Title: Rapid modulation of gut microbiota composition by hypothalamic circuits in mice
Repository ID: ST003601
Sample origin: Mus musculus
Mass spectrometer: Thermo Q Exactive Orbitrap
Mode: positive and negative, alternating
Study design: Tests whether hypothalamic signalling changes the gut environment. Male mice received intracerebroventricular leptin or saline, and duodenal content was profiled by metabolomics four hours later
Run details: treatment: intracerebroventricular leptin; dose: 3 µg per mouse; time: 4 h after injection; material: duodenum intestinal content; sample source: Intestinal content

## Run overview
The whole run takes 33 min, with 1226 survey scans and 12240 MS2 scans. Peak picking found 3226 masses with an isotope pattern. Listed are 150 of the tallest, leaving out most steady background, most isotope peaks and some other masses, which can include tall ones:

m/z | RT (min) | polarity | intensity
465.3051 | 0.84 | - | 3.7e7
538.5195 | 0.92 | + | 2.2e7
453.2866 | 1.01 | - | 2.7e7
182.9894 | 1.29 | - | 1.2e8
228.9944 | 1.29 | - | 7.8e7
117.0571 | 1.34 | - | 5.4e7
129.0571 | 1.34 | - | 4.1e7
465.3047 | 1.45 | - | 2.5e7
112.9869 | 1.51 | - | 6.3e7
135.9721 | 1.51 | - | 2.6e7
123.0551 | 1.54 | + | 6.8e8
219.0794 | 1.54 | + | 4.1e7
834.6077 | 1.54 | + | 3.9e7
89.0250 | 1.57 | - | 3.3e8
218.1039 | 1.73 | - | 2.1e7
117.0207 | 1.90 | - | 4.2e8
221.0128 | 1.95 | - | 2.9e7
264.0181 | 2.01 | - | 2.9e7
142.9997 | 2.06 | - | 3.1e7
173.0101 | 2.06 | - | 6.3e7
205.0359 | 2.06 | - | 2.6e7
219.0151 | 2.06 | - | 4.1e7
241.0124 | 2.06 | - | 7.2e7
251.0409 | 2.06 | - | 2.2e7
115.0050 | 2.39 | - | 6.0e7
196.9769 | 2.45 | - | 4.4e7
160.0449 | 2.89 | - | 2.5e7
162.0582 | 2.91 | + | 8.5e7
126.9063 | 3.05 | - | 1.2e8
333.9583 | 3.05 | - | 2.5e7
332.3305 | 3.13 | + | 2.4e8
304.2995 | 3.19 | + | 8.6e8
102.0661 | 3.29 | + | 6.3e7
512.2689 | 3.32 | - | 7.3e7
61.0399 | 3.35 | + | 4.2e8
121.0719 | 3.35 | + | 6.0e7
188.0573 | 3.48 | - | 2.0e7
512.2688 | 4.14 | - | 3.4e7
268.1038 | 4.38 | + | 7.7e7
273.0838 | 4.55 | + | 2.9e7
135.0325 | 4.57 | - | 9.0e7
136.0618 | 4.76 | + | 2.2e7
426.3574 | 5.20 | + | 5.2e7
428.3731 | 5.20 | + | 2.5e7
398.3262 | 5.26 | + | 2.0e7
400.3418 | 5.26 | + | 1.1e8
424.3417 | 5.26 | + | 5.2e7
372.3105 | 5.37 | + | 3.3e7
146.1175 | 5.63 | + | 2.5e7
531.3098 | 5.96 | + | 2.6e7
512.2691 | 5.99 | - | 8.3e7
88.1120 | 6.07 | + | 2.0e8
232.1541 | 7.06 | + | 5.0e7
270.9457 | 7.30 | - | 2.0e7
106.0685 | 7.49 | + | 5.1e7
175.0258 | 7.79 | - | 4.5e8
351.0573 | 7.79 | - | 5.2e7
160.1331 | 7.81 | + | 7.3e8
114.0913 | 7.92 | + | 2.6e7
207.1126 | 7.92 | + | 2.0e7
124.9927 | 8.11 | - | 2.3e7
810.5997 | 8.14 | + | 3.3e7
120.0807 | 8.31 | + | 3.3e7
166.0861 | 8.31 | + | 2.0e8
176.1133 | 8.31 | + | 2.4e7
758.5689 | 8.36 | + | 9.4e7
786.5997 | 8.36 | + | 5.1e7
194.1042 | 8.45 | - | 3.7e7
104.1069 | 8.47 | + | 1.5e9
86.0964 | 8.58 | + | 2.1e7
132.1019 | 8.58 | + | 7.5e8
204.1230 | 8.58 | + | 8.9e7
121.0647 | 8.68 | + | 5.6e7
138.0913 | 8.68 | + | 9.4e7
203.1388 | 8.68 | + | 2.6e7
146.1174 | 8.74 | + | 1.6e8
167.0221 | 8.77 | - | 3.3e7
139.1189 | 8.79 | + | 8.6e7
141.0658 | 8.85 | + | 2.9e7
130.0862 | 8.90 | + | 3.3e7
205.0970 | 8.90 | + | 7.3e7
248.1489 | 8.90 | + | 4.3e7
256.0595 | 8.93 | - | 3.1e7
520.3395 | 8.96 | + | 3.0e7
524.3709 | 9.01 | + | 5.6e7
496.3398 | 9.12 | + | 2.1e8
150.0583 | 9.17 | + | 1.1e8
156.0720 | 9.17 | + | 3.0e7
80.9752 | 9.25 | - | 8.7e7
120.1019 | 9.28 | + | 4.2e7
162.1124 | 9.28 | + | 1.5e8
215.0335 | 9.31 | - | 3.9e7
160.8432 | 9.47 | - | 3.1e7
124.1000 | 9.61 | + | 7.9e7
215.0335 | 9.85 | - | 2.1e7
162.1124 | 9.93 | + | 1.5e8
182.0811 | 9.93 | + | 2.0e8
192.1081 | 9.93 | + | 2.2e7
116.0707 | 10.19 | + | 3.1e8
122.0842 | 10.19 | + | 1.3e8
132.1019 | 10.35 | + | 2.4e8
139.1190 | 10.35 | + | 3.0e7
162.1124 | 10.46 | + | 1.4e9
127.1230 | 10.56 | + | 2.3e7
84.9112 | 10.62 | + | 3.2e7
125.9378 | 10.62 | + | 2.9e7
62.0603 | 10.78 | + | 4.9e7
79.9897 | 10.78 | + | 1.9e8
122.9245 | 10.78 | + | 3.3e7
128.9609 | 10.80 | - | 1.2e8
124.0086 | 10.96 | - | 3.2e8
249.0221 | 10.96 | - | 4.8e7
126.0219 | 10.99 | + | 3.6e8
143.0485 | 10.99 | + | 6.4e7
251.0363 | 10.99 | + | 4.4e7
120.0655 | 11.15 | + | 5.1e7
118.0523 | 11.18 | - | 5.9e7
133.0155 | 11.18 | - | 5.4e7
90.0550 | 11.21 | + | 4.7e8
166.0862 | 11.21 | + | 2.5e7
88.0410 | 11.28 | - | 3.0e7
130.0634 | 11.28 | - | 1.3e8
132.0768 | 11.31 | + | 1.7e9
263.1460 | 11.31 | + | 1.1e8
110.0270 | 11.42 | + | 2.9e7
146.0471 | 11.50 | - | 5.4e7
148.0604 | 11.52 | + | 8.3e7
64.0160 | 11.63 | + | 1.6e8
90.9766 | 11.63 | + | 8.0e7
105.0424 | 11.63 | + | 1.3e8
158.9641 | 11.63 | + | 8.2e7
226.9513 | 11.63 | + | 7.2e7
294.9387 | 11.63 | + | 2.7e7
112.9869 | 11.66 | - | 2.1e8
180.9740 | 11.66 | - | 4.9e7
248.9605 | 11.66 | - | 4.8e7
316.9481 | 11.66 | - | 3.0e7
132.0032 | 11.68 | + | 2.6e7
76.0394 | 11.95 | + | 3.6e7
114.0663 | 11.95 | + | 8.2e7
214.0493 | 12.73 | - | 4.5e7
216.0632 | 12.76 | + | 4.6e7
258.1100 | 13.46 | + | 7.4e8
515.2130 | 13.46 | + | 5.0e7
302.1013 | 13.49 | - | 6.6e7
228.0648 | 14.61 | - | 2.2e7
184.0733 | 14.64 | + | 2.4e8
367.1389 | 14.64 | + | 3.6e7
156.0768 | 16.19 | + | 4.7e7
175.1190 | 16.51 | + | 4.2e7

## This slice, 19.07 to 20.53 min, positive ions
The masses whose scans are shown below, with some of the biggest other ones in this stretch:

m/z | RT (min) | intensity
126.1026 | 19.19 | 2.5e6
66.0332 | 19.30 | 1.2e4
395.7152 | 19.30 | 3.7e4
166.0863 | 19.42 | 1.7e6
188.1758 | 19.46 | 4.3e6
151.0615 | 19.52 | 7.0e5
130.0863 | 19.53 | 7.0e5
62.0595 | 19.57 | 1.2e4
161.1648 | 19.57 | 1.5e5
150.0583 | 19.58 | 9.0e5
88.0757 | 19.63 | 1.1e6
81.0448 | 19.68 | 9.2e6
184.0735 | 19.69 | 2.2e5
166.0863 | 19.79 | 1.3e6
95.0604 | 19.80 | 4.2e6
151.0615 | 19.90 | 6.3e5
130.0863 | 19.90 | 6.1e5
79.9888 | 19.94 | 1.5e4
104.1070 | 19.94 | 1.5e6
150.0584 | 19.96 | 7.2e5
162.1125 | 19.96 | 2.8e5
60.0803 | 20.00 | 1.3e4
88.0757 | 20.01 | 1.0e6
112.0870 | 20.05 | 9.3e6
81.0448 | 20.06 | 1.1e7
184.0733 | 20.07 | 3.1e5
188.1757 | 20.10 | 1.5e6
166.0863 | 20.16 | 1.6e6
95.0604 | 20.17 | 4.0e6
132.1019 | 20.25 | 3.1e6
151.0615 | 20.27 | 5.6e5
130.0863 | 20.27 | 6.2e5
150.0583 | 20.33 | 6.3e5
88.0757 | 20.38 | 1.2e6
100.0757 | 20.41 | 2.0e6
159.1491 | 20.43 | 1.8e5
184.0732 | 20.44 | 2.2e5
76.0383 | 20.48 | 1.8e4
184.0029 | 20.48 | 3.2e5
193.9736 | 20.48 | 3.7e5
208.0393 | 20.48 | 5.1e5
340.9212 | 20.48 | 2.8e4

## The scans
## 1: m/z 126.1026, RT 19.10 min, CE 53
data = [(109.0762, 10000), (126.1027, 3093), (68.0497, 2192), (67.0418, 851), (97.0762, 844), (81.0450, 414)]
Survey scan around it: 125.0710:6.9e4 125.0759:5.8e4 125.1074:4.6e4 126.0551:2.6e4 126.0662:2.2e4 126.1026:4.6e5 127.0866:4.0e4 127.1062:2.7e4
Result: Ion C6H12N3+, likely [M+H]+ of C6H11N3; structure open. Class: Organonitrogen compounds.
Peaks: 68.0497 C4H6N+ loss of C2H6N2; 81.0450 C4H5N2+ loss of C2H7N; 97.0762 C5H9N2+ loss of CH3N; 109.0762 C6H9N2+ loss of NH3; 126.1027 C6H12N3+ (precursor)

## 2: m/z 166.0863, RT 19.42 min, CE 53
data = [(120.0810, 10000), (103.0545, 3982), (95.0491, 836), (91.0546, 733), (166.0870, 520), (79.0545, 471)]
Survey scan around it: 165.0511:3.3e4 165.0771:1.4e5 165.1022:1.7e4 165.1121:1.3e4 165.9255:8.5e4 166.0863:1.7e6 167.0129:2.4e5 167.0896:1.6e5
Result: [M+H]+, C9H11NO2, OC(=O)C(N)Cc1ccccc1, Phenylalanine [level 2]. Compound class: Organic acids and derivatives / Carboxylic acids and derivatives.
Peaks: 79.0545 C6H7+ loss of C3H5NO2; 91.0546 C7H7+ benzyl/tropylium; 95.0491 C6H7O+ loss of C3H5NO; 103.0545 C8H7+ loss of CH5NO2; 120.0810 C8H10N+ phenylalanine immonium; 166.0870 C9H12NO2+ (precursor)

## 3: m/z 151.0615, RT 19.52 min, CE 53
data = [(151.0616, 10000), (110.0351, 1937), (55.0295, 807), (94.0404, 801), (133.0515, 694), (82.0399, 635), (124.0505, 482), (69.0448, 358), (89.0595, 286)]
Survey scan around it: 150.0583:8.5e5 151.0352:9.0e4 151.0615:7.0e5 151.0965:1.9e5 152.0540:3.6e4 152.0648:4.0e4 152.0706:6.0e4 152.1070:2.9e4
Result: Ion formula C6H7N4O+; adduct and structure open. Class: Imidazopyrimidines.
Peaks: 55.0295 C2H3N2+ loss of C4H4N2O; 69.0448 C3H5N2+ loss of C3H2N2O; 82.0399 C3H4N3+ loss of C3H3NO; 94.0404 C4H4N3+ loss of C2H3NO; 110.0351 C4H4N3O+ loss of C2H3N; 124.0505 C5H6N3O+ loss of HCN; 133.0515 C6H5N4+ loss of H2O; 151.0616 C6H7N4O+ (precursor)

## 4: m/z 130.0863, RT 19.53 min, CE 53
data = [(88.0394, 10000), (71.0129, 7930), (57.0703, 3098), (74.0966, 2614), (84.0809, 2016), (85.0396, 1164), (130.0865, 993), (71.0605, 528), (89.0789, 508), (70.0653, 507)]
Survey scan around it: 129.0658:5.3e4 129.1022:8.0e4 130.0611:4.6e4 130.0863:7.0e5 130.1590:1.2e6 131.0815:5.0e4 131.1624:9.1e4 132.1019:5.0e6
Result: Ion C6H12NO2+, likely [M+H]+ of C6H11NO2; structure open.
Peaks: 57.0703 C4H9+ loss of C2H3NO2; 70.0653 C4H8N+ loss of C2H4O2; 71.0129 C3H3O2+ loss of C3H9N; 74.0966 C4H12N+ loss of C2O2; 84.0809 C5H10N+ loss of CH2O2; 88.0394 C3H6NO2+ loss of C3H6; 130.0865 C6H12NO2+ (precursor)
Chance of each structure for C6H11NO2 [M+H]+: CC(C)NC(=O)C=CO (in silico) 9%; 3-propoxyprop-2-enamide, CCCOC=CC(N)=O 3%; 3-hydroxy-N-propylprop-2-enamide, CCCNC(=O)C=CO 3%; not listed 85%

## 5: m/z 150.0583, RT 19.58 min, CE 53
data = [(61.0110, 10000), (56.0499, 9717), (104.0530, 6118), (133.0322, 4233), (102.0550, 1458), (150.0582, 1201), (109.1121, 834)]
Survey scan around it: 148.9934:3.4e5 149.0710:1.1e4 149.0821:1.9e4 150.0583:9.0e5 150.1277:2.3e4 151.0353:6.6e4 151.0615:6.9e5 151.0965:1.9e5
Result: [M+H]+ of Methionine (C5H11NO2S); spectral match. CSCCC(N)C(=O)O Stereochemistry is not determined. (Carboxylic acids and derivatives).
Peaks: 56.0499 C3H6N+ loss of C2H6O2S; 61.0110 C2H5S+ loss of C3H7NO2; 102.0550 C4H8NO2+ loss of CH4S; 104.0530 C4H10NS+ loss of CH2O2; 133.0322 C5H9O2S+ loss of NH3; 150.0582 C5H12NO2S+ (precursor)

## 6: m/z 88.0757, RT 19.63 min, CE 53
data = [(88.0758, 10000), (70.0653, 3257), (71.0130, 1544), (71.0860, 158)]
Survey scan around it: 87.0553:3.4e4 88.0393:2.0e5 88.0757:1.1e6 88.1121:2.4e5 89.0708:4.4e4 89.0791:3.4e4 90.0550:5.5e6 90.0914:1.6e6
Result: Ion C4H10NO+, likely [M+H]+ of C4H9NO; structure open.
Peaks: 70.0653 C4H8N+ loss of H2O; 88.0758 C4H10NO+ (precursor)
Chance of each structure for C4H9NO [M+H]+: 2-(1-Aziridinyl)ethanol, OCCN1CC1 32%; pyrrolidin-3-ol, OC1CCNC1 6%; 3-aminobutan-2-one, CC(=O)C(C)N 5%; not listed 57%

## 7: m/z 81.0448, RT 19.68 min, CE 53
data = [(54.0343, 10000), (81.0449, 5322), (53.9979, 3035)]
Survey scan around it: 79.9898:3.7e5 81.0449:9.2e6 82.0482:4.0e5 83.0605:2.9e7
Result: Ion C4H5N2+, likely [M+H]+ of C4H4N2; structure open.
Peaks: 54.0343 C3H4N+ loss of HCN; 81.0449 C4H5N2+ (precursor)

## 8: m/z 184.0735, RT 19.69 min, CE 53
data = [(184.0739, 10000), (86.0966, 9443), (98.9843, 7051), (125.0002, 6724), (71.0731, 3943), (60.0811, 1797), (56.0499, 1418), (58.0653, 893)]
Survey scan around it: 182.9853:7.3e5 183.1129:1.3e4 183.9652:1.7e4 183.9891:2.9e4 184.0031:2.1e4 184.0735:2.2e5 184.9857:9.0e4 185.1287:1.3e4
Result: Ion formula C5H15NO4P+; adduct and structure open.
Peaks: 56.0499 C3H6N+; 58.0653 C3H8N+; 60.0811 C3H10N+; 86.0966 C5H12N+ loss of H3PO4; 98.9843 H4O4P+ loss of C5H11N; 125.0002 C2H6O4P+ loss of C3H9N; 184.0739 C5H15NO4P+ (precursor)

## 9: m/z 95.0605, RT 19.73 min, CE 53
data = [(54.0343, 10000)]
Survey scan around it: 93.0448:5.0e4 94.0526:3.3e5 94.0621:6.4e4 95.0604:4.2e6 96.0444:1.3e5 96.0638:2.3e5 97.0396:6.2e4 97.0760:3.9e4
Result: Ion formula C5H7N2+; adduct and structure open.
Peaks: 54.0343 C3H4N+ loss of C2H3N

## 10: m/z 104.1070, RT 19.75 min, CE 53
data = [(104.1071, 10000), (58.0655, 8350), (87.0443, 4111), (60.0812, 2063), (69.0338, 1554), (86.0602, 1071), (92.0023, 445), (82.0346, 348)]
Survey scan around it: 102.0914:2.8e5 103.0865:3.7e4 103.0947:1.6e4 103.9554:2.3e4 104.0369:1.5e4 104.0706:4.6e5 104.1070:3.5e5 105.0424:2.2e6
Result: Choline, C[N+](C)(C)CCO; C5H14NO, [M]+. No standard was run.
Peaks: 58.0655 C3H8N+ dimethyliminium; 60.0812 C3H10N+ protonated trimethylamine; 104.1071 C5H14NO+ (precursor)
Chance of each structure for C5H14NO [M]+: Choline, C[N+](C)(C)CCO 95%; not listed 5%

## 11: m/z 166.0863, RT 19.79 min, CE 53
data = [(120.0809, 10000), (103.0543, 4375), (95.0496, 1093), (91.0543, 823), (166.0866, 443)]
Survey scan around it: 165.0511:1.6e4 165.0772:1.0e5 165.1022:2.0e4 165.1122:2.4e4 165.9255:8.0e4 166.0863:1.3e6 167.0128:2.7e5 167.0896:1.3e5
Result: [M+H]+ of Phenylalanine (C9H11NO2); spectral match. NC(Cc1ccccc1)C(=O)O.
Peaks: 91.0543 C7H7+ benzyl/tropylium; 95.0496 C6H7O+ loss of C3H5NO; 103.0543 C8H7+ loss of CH5NO2; 120.0809 C8H10N+ phenylalanine immonium; 166.0866 C9H12NO2+ (precursor)

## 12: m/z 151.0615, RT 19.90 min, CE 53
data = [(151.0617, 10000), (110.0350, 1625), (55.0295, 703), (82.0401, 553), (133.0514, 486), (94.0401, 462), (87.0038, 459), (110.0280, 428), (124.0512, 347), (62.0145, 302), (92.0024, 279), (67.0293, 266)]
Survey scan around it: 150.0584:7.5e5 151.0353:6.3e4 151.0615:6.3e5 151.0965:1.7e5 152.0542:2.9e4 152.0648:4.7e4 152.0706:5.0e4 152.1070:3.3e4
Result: Ion formula C6H7N4O+; adduct and structure open. Class: Imidazopyrimidines.
Peaks: 55.0295 C2H3N2+ loss of C4H4N2O; 67.0293 C3H3N2+ loss of C3H4N2O; 82.0401 C3H4N3+ loss of C3H3NO; 94.0401 C4H4N3+ loss of C2H3NO; 110.0350 C4H4N3O+ loss of C2H3N; 124.0512 C5H6N3O+ loss of HCN; 133.0514 C6H5N4+ loss of H2O; 151.0617 C6H7N4O+ (precursor)

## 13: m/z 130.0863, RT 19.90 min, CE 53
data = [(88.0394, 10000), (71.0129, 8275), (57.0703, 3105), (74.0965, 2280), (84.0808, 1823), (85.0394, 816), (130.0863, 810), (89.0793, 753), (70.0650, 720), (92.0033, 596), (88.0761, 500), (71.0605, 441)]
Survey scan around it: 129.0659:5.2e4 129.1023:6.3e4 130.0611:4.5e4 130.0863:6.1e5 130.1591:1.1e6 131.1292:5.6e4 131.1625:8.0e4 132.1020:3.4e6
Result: Ion C6H12NO2+, likely [M+H]+ of C6H11NO2; structure open.
Peaks: 57.0703 C4H9+ loss of C2H3NO2; 70.0650 C4H8N+ loss of C2H4O2; 71.0129 C3H3O2+ loss of C3H9N; 74.0965 C4H12N+ loss of C2O2; 84.0808 C5H10N+ loss of CH2O2; 88.0394 C3H6NO2+ loss of C3H6; 88.0761 C4H10NO+ loss of C2H2O; 130.0863 C6H12NO2+ (precursor)
Chance of each structure for C6H11NO2 [M+H]+: CC(C)NC(=O)C=CO (in silico) 9%; 3-propoxyprop-2-enamide, CCCOC=CC(N)=O 3%; 3-hydroxy-N-propylprop-2-enamide, CCCNC(=O)C=CO 3%; not listed 85%

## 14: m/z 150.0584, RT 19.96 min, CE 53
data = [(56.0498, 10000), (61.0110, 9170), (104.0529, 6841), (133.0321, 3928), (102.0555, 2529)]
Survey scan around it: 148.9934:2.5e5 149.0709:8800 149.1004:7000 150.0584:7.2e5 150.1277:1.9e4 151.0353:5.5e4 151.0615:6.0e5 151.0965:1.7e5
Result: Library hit: Methionine; C5H11NO2S; [M+H]+; CSCCC(N)C(=O)O. Stereochemistry is not determined.
Peaks: 56.0498 C3H6N+ loss of C2H6O2S; 61.0110 C2H5S+ loss of C3H7NO2; 102.0555 C4H8NO2+ loss of CH4S; 104.0529 C4H10NS+ loss of CH2O2; 133.0321 C5H9O2S+ loss of NH3

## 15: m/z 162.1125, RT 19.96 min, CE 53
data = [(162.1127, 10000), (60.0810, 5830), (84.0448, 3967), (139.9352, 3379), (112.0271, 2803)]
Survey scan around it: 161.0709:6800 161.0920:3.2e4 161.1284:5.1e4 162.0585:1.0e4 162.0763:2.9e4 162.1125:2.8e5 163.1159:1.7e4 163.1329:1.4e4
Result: Ion formula C7H16NO3+; adduct and structure open.
Peaks: 60.0810 C3H10N+; 84.0448 C4H6NO+; 162.1127 C7H16NO3+ (precursor)

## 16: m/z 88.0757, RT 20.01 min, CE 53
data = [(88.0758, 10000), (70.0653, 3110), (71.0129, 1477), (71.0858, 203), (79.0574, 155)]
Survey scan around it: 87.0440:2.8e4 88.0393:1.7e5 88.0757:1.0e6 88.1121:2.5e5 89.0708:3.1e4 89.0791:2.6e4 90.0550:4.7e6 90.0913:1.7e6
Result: Ion C4H10NO+, likely [M+H]+ of C4H9NO; structure open.
Peaks: 70.0653 C4H8N+ loss of H2O; 88.0758 C4H10NO+ (precursor)
Chance of each structure for C4H9NO [M+H]+: 2-(1-Aziridinyl)ethanol, OCCN1CC1 32%; pyrrolidin-3-ol, OC1CCNC1 6%; 3-aminobutan-2-one, CC(=O)C(C)N 5%; not listed 57%

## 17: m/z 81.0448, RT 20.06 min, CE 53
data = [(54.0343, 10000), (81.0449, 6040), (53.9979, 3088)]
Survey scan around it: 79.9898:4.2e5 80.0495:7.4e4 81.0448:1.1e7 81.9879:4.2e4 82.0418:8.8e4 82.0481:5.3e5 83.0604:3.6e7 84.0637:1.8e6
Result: Ion formula C4H5N2+; adduct and structure open.
Peaks: 54.0343 C3H4N+ loss of HCN; 81.0449 C4H5N2+ (precursor)
Chance of each structure for C4H4N2 [M+H]+: Pyrimidine, c1cncnc1 14%; Pyrazine, c1cnccn1 8%; not listed 78%

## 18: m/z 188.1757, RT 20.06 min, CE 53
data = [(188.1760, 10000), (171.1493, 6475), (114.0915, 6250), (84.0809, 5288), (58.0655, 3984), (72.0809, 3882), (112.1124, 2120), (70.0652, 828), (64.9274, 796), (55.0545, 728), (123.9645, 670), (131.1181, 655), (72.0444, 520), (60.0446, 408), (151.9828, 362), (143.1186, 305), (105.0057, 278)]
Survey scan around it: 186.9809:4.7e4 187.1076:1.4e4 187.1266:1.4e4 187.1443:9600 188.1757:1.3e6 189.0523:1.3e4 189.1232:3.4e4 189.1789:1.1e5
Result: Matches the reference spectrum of N8-Acetylspermidine. Formula C9H21N3O, ion [M+H]+, structure C(CCN=C(C)O)CNCCCN.
Peaks: 55.0545 C4H7+; 58.0655 C3H8N+; 60.0446 C2H6NO+; 70.0652 C4H8N+; 72.0444 C3H6NO+; 72.0809 C4H10N+; 84.0809 C5H10N+; 112.1124 C7H14N+ loss of C2H8N2O; 114.0915 C6H12NO+ loss of C3H10N2; 131.1181 C6H15N2O+ loss of C3H7N; 143.1186 C7H15N2O+ loss of C2H7N; 171.1493 C9H19N2O+ loss of NH3; 188.1760 C9H22N3O+ (precursor)

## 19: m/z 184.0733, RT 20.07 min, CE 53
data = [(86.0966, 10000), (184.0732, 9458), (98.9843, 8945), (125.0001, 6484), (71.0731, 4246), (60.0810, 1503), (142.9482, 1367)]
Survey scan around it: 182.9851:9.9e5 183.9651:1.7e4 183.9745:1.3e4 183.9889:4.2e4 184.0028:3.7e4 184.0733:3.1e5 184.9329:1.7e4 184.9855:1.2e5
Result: Ion formula C5H15NO4P+; adduct and structure open.
Peaks: 60.0810 C3H10N+; 86.0966 C5H12N+ loss of H3PO4; 98.9843 H4O4P+ loss of C5H11N; 125.0001 C2H6O4P+ loss of C3H9N; 184.0732 C5H15NO4P+ (precursor)

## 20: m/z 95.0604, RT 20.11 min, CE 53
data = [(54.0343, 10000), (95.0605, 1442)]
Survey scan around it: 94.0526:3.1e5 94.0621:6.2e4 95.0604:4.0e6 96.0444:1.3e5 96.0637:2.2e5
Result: Ion formula C5H7N2+; adduct and structure open.
Peaks: 54.0343 C3H4N+ loss of C2H3N; 95.0605 C5H7N2+ (precursor)

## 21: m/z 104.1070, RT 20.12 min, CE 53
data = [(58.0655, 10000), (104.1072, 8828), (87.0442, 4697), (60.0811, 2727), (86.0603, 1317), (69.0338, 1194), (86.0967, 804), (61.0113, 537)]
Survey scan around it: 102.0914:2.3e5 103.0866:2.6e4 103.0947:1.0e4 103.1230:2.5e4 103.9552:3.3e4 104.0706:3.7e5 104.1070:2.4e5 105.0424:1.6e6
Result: Choline, C[N+](C)(C)CCO; C5H14NO, [M]+. No standard was run.
Peaks: 58.0655 C3H8N+ dimethyliminium; 60.0811 C3H10N+ protonated trimethylamine; 86.0967 C5H12N+ loss of H2O; 104.1072 C5H14NO+ (precursor)
Chance of each structure for C5H14NO [M]+: Choline, C[N+](C)(C)CCO 95%; not listed 5%

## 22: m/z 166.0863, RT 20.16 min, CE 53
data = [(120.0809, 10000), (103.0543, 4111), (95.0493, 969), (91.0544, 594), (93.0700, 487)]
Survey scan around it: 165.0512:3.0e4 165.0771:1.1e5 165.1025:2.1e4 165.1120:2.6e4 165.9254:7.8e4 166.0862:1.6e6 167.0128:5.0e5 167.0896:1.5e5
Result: Phenylalanine, C9H11NO2, [M+H]+, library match (level 2). SMILES NC(Cc1ccccc1)C(=O)O.
Peaks: 91.0544 C7H7+ benzyl/tropylium; 93.0700 C7H9+ loss of C2H3NO2; 95.0493 C6H7O+ loss of C3H5NO; 103.0543 C8H7+ loss of CH5NO2; 120.0809 C8H10N+ phenylalanine immonium

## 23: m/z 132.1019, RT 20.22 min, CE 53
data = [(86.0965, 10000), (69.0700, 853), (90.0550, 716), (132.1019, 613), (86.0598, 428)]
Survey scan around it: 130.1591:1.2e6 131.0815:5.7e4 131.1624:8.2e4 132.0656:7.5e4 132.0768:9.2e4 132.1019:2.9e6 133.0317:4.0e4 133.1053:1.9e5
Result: Ion formula C6H14NO2+; adduct and structure open.
Peaks: 69.0700 C5H9+ loss of CH5NO2; 86.0598 C4H8NO+ loss of C2H6O; 86.0965 C5H12N+ loss of CH2O2; 90.0550 C3H8NO2+ loss of C3H6; 132.1019 C6H14NO2+ (precursor)

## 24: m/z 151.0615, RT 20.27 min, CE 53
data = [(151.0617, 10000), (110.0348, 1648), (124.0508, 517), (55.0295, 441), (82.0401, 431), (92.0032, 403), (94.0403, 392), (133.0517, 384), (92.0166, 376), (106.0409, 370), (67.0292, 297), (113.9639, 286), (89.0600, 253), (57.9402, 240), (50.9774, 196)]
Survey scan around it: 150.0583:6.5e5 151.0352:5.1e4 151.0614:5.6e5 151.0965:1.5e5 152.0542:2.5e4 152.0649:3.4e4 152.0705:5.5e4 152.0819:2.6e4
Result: Ion formula C6H7N4O+; adduct and structure open. Class: Imidazopyrimidines.
Peaks: 55.0295 C2H3N2+ loss of C4H4N2O; 67.0292 C3H3N2+ loss of C3H4N2O; 82.0401 C3H4N3+ loss of C3H3NO; 94.0403 C4H4N3+ loss of C2H3NO; 106.0409 C5H4N3+ loss of CH3NO; 110.0348 C4H4N3O+ loss of C2H3N; 124.0508 C5H6N3O+ loss of HCN; 133.0517 C6H5N4+ loss of H2O; 151.0617 C6H7N4O+ (precursor)

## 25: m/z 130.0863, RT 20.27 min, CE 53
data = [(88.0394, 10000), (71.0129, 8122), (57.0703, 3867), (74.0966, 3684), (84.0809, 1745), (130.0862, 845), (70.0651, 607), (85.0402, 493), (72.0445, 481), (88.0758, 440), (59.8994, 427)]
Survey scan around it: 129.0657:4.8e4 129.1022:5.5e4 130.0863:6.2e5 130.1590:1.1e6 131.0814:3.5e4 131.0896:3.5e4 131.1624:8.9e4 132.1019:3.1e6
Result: Ion C6H12NO2+, likely [M+H]+ of C6H11NO2; structure open.
Peaks: 57.0703 C4H9+ loss of C2H3NO2; 70.0651 C4H8N+ loss of C2H4O2; 71.0129 C3H3O2+ loss of C3H9N; 72.0445 C3H6NO+ loss of C3H6O; 74.0966 C4H12N+ loss of C2O2; 84.0809 C5H10N+ loss of CH2O2; 88.0394 C3H6NO2+ loss of C3H6; 88.0758 C4H10NO+ loss of C2H2O; 130.0862 C6H12NO2+ (precursor)
Chance of each structure for C6H11NO2 [M+H]+: CC(C)NC(=O)C=CO (in silico) 9%; 3-propoxyprop-2-enamide, CCCOC=CC(N)=O 3%; 3-hydroxy-N-propylprop-2-enamide, CCCNC(=O)C=CO 3%; not listed 85%

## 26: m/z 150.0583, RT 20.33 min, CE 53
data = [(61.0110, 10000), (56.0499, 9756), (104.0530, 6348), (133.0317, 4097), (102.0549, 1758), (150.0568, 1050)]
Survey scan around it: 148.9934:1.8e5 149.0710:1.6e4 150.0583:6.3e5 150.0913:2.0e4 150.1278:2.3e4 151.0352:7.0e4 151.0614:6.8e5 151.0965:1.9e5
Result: Neutral formula C5H11NO2S ([M+H]+); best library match Methionine, SMILES CSCCC(N)C(=O)O.
Peaks: 56.0499 C3H6N+ loss of C2H6O2S; 61.0110 C2H5S+ loss of C3H7NO2; 102.0549 C4H8NO2+ loss of CH4S; 104.0530 C4H10NS+ loss of CH2O2; 133.0317 C5H9O2S+ loss of NH3; 150.0568 C5H12NO2S+ (precursor)

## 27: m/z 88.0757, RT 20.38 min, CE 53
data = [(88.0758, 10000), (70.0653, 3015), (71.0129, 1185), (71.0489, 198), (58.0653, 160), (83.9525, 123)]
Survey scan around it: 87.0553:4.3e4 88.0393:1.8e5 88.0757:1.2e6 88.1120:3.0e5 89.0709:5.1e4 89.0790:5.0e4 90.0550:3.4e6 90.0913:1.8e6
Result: Ion C4H10NO+, likely [M+H]+ of C4H9NO; structure open.
Peaks: 58.0653 C3H8N+ loss of CH2O; 70.0653 C4H8N+ loss of H2O; 71.0489 C4H7O+ loss of NH3; 88.0758 C4H10NO+ (precursor)
Chance of each structure for C4H9NO [M+H]+: 2-(1-Aziridinyl)ethanol, OCCN1CC1 15%; pyrrolidin-3-ol, OC1CCNC1 6%; Morpholine, C1COCCN1 6%; 3-aminobutan-2-one, CC(=O)C(C)N 4%; not listed 69%

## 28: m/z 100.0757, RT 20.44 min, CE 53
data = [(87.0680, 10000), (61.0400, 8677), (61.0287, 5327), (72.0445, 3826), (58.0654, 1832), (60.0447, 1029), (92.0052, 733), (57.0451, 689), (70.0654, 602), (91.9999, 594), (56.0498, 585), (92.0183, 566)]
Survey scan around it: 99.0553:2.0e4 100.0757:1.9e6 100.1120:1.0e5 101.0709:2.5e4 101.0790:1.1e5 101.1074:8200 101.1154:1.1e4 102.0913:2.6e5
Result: Ion formula C5H10NO+; adduct and structure open.
Peaks: 56.0498 C3H6N+ loss of C2H4O; 58.0654 C3H8N+ loss of C2H2O; 60.0447 C2H6NO+ loss of C3H4; 70.0654 C4H8N+ loss of CH2O; 72.0445 C3H6NO+ loss of C2H4

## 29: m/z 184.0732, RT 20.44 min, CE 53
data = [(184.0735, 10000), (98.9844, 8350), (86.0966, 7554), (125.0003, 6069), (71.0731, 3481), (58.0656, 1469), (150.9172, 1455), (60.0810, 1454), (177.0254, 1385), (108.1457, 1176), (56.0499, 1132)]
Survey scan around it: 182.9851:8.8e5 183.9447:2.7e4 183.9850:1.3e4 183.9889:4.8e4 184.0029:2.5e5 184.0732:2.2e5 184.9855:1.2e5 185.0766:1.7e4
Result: Ion formula C5H15NO4P+; adduct and structure open.
Peaks: 56.0499 C3H6N+; 58.0656 C3H8N+; 60.0810 C3H10N+; 86.0966 C5H12N+ loss of H3PO4; 98.9844 H4O4P+ loss of C5H11N; 125.0003 C2H6O4P+ loss of C3H9N; 184.0735 C5H15NO4P+ (precursor)

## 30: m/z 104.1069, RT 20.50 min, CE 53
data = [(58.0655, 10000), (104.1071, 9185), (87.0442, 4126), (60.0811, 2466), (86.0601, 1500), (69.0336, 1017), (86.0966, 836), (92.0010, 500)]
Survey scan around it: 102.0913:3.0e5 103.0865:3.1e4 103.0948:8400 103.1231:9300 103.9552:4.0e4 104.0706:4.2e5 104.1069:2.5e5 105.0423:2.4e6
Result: Choline, C[N+](C)(C)CCO; C5H14NO, [M]+. No standard was run. Class: Organonitrogen compounds.
Peaks: 58.0655 C3H8N+ dimethyliminium; 60.0811 C3H10N+ protonated trimethylamine; 86.0966 C5H12N+ loss of H2O; 104.1071 C5H14NO+ (precursor)
Chance of each structure for C5H14NO [M]+: Choline, C[N+](C)(C)CCO 95%; not listed 5%

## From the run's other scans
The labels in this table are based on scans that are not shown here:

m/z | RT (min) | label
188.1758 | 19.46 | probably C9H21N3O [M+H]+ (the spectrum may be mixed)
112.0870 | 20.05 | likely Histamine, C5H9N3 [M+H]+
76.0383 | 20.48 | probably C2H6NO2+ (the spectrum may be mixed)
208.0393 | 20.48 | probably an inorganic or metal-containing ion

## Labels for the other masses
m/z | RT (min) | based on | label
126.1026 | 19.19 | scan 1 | probably C6H11N3 [M+H]+
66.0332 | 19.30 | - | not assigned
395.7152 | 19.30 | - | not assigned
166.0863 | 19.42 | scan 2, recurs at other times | putatively Phenylalanine, C9H11NO2 [M+H]+ (perhaps background, or a peak's tail)
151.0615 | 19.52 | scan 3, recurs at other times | C6H7N4O+ (perhaps background, or a peak's tail)
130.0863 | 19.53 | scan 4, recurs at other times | probably C6H11NO2 [M+H]+ (perhaps background, or a peak's tail)
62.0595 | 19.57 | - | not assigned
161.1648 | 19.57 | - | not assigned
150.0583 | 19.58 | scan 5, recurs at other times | putatively Methionine, C5H11NO2S [M+H]+ (perhaps background, or a peak's tail)
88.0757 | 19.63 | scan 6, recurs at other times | probably C4H9NO [M+H]+ (perhaps background, or a peak's tail)
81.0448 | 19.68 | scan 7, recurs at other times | probably C4H4N2 [M+H]+ (perhaps background, or a peak's tail)
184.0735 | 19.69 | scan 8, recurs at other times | C5H15NO4P+ (perhaps background, or a peak's tail)
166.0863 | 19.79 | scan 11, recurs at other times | putatively Phenylalanine, C9H11NO2 [M+H]+ (perhaps background, or a peak's tail)
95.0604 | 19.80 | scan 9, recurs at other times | C5H7N2+ (perhaps background, or a peak's tail)
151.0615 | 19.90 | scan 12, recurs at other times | C6H7N4O+ (perhaps background, or a peak's tail)
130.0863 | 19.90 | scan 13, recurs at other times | probably C6H11NO2 [M+H]+ (perhaps background, or a peak's tail)
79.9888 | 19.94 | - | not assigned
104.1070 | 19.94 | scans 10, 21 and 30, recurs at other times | Choline, C5H14NO [M]+ (perhaps background, or a peak's tail)
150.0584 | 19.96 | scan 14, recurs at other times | putatively Methionine, C5H11NO2S [M+H]+ (perhaps background, or a peak's tail)
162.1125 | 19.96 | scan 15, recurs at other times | C7H16NO3+ (perhaps background, or a peak's tail)
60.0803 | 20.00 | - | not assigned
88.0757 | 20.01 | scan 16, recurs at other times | probably C4H9NO [M+H]+ (perhaps background, or a peak's tail)
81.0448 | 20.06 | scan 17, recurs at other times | C4H5N2+ (perhaps background, or a peak's tail)
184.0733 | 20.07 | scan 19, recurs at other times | C5H15NO4P+ (perhaps background, or a peak's tail)
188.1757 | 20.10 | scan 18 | putatively N8-Acetylspermidine, C9H21N3O [M+H]+
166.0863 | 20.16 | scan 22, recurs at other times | putatively Phenylalanine, C9H11NO2 [M+H]+ (perhaps background, or a peak's tail)
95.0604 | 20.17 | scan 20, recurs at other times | C5H7N2+ (perhaps background, or a peak's tail)
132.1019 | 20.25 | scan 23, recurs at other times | C6H14NO2+ (perhaps background, or a peak's tail)
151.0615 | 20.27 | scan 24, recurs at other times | C6H7N4O+ (perhaps background, or a peak's tail)
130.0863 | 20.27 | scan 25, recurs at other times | probably C6H11NO2 [M+H]+ (perhaps background, or a peak's tail)
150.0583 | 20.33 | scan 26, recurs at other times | putatively Methionine, C5H11NO2S [M+H]+ (perhaps background, or a peak's tail)
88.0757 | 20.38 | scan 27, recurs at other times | probably C4H9NO [M+H]+ (perhaps background, or a peak's tail)
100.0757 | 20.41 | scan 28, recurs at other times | C5H10NO+ (perhaps background, or a peak's tail)
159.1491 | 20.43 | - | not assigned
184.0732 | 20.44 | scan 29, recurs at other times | C5H15NO4P+ (perhaps background, or a peak's tail)
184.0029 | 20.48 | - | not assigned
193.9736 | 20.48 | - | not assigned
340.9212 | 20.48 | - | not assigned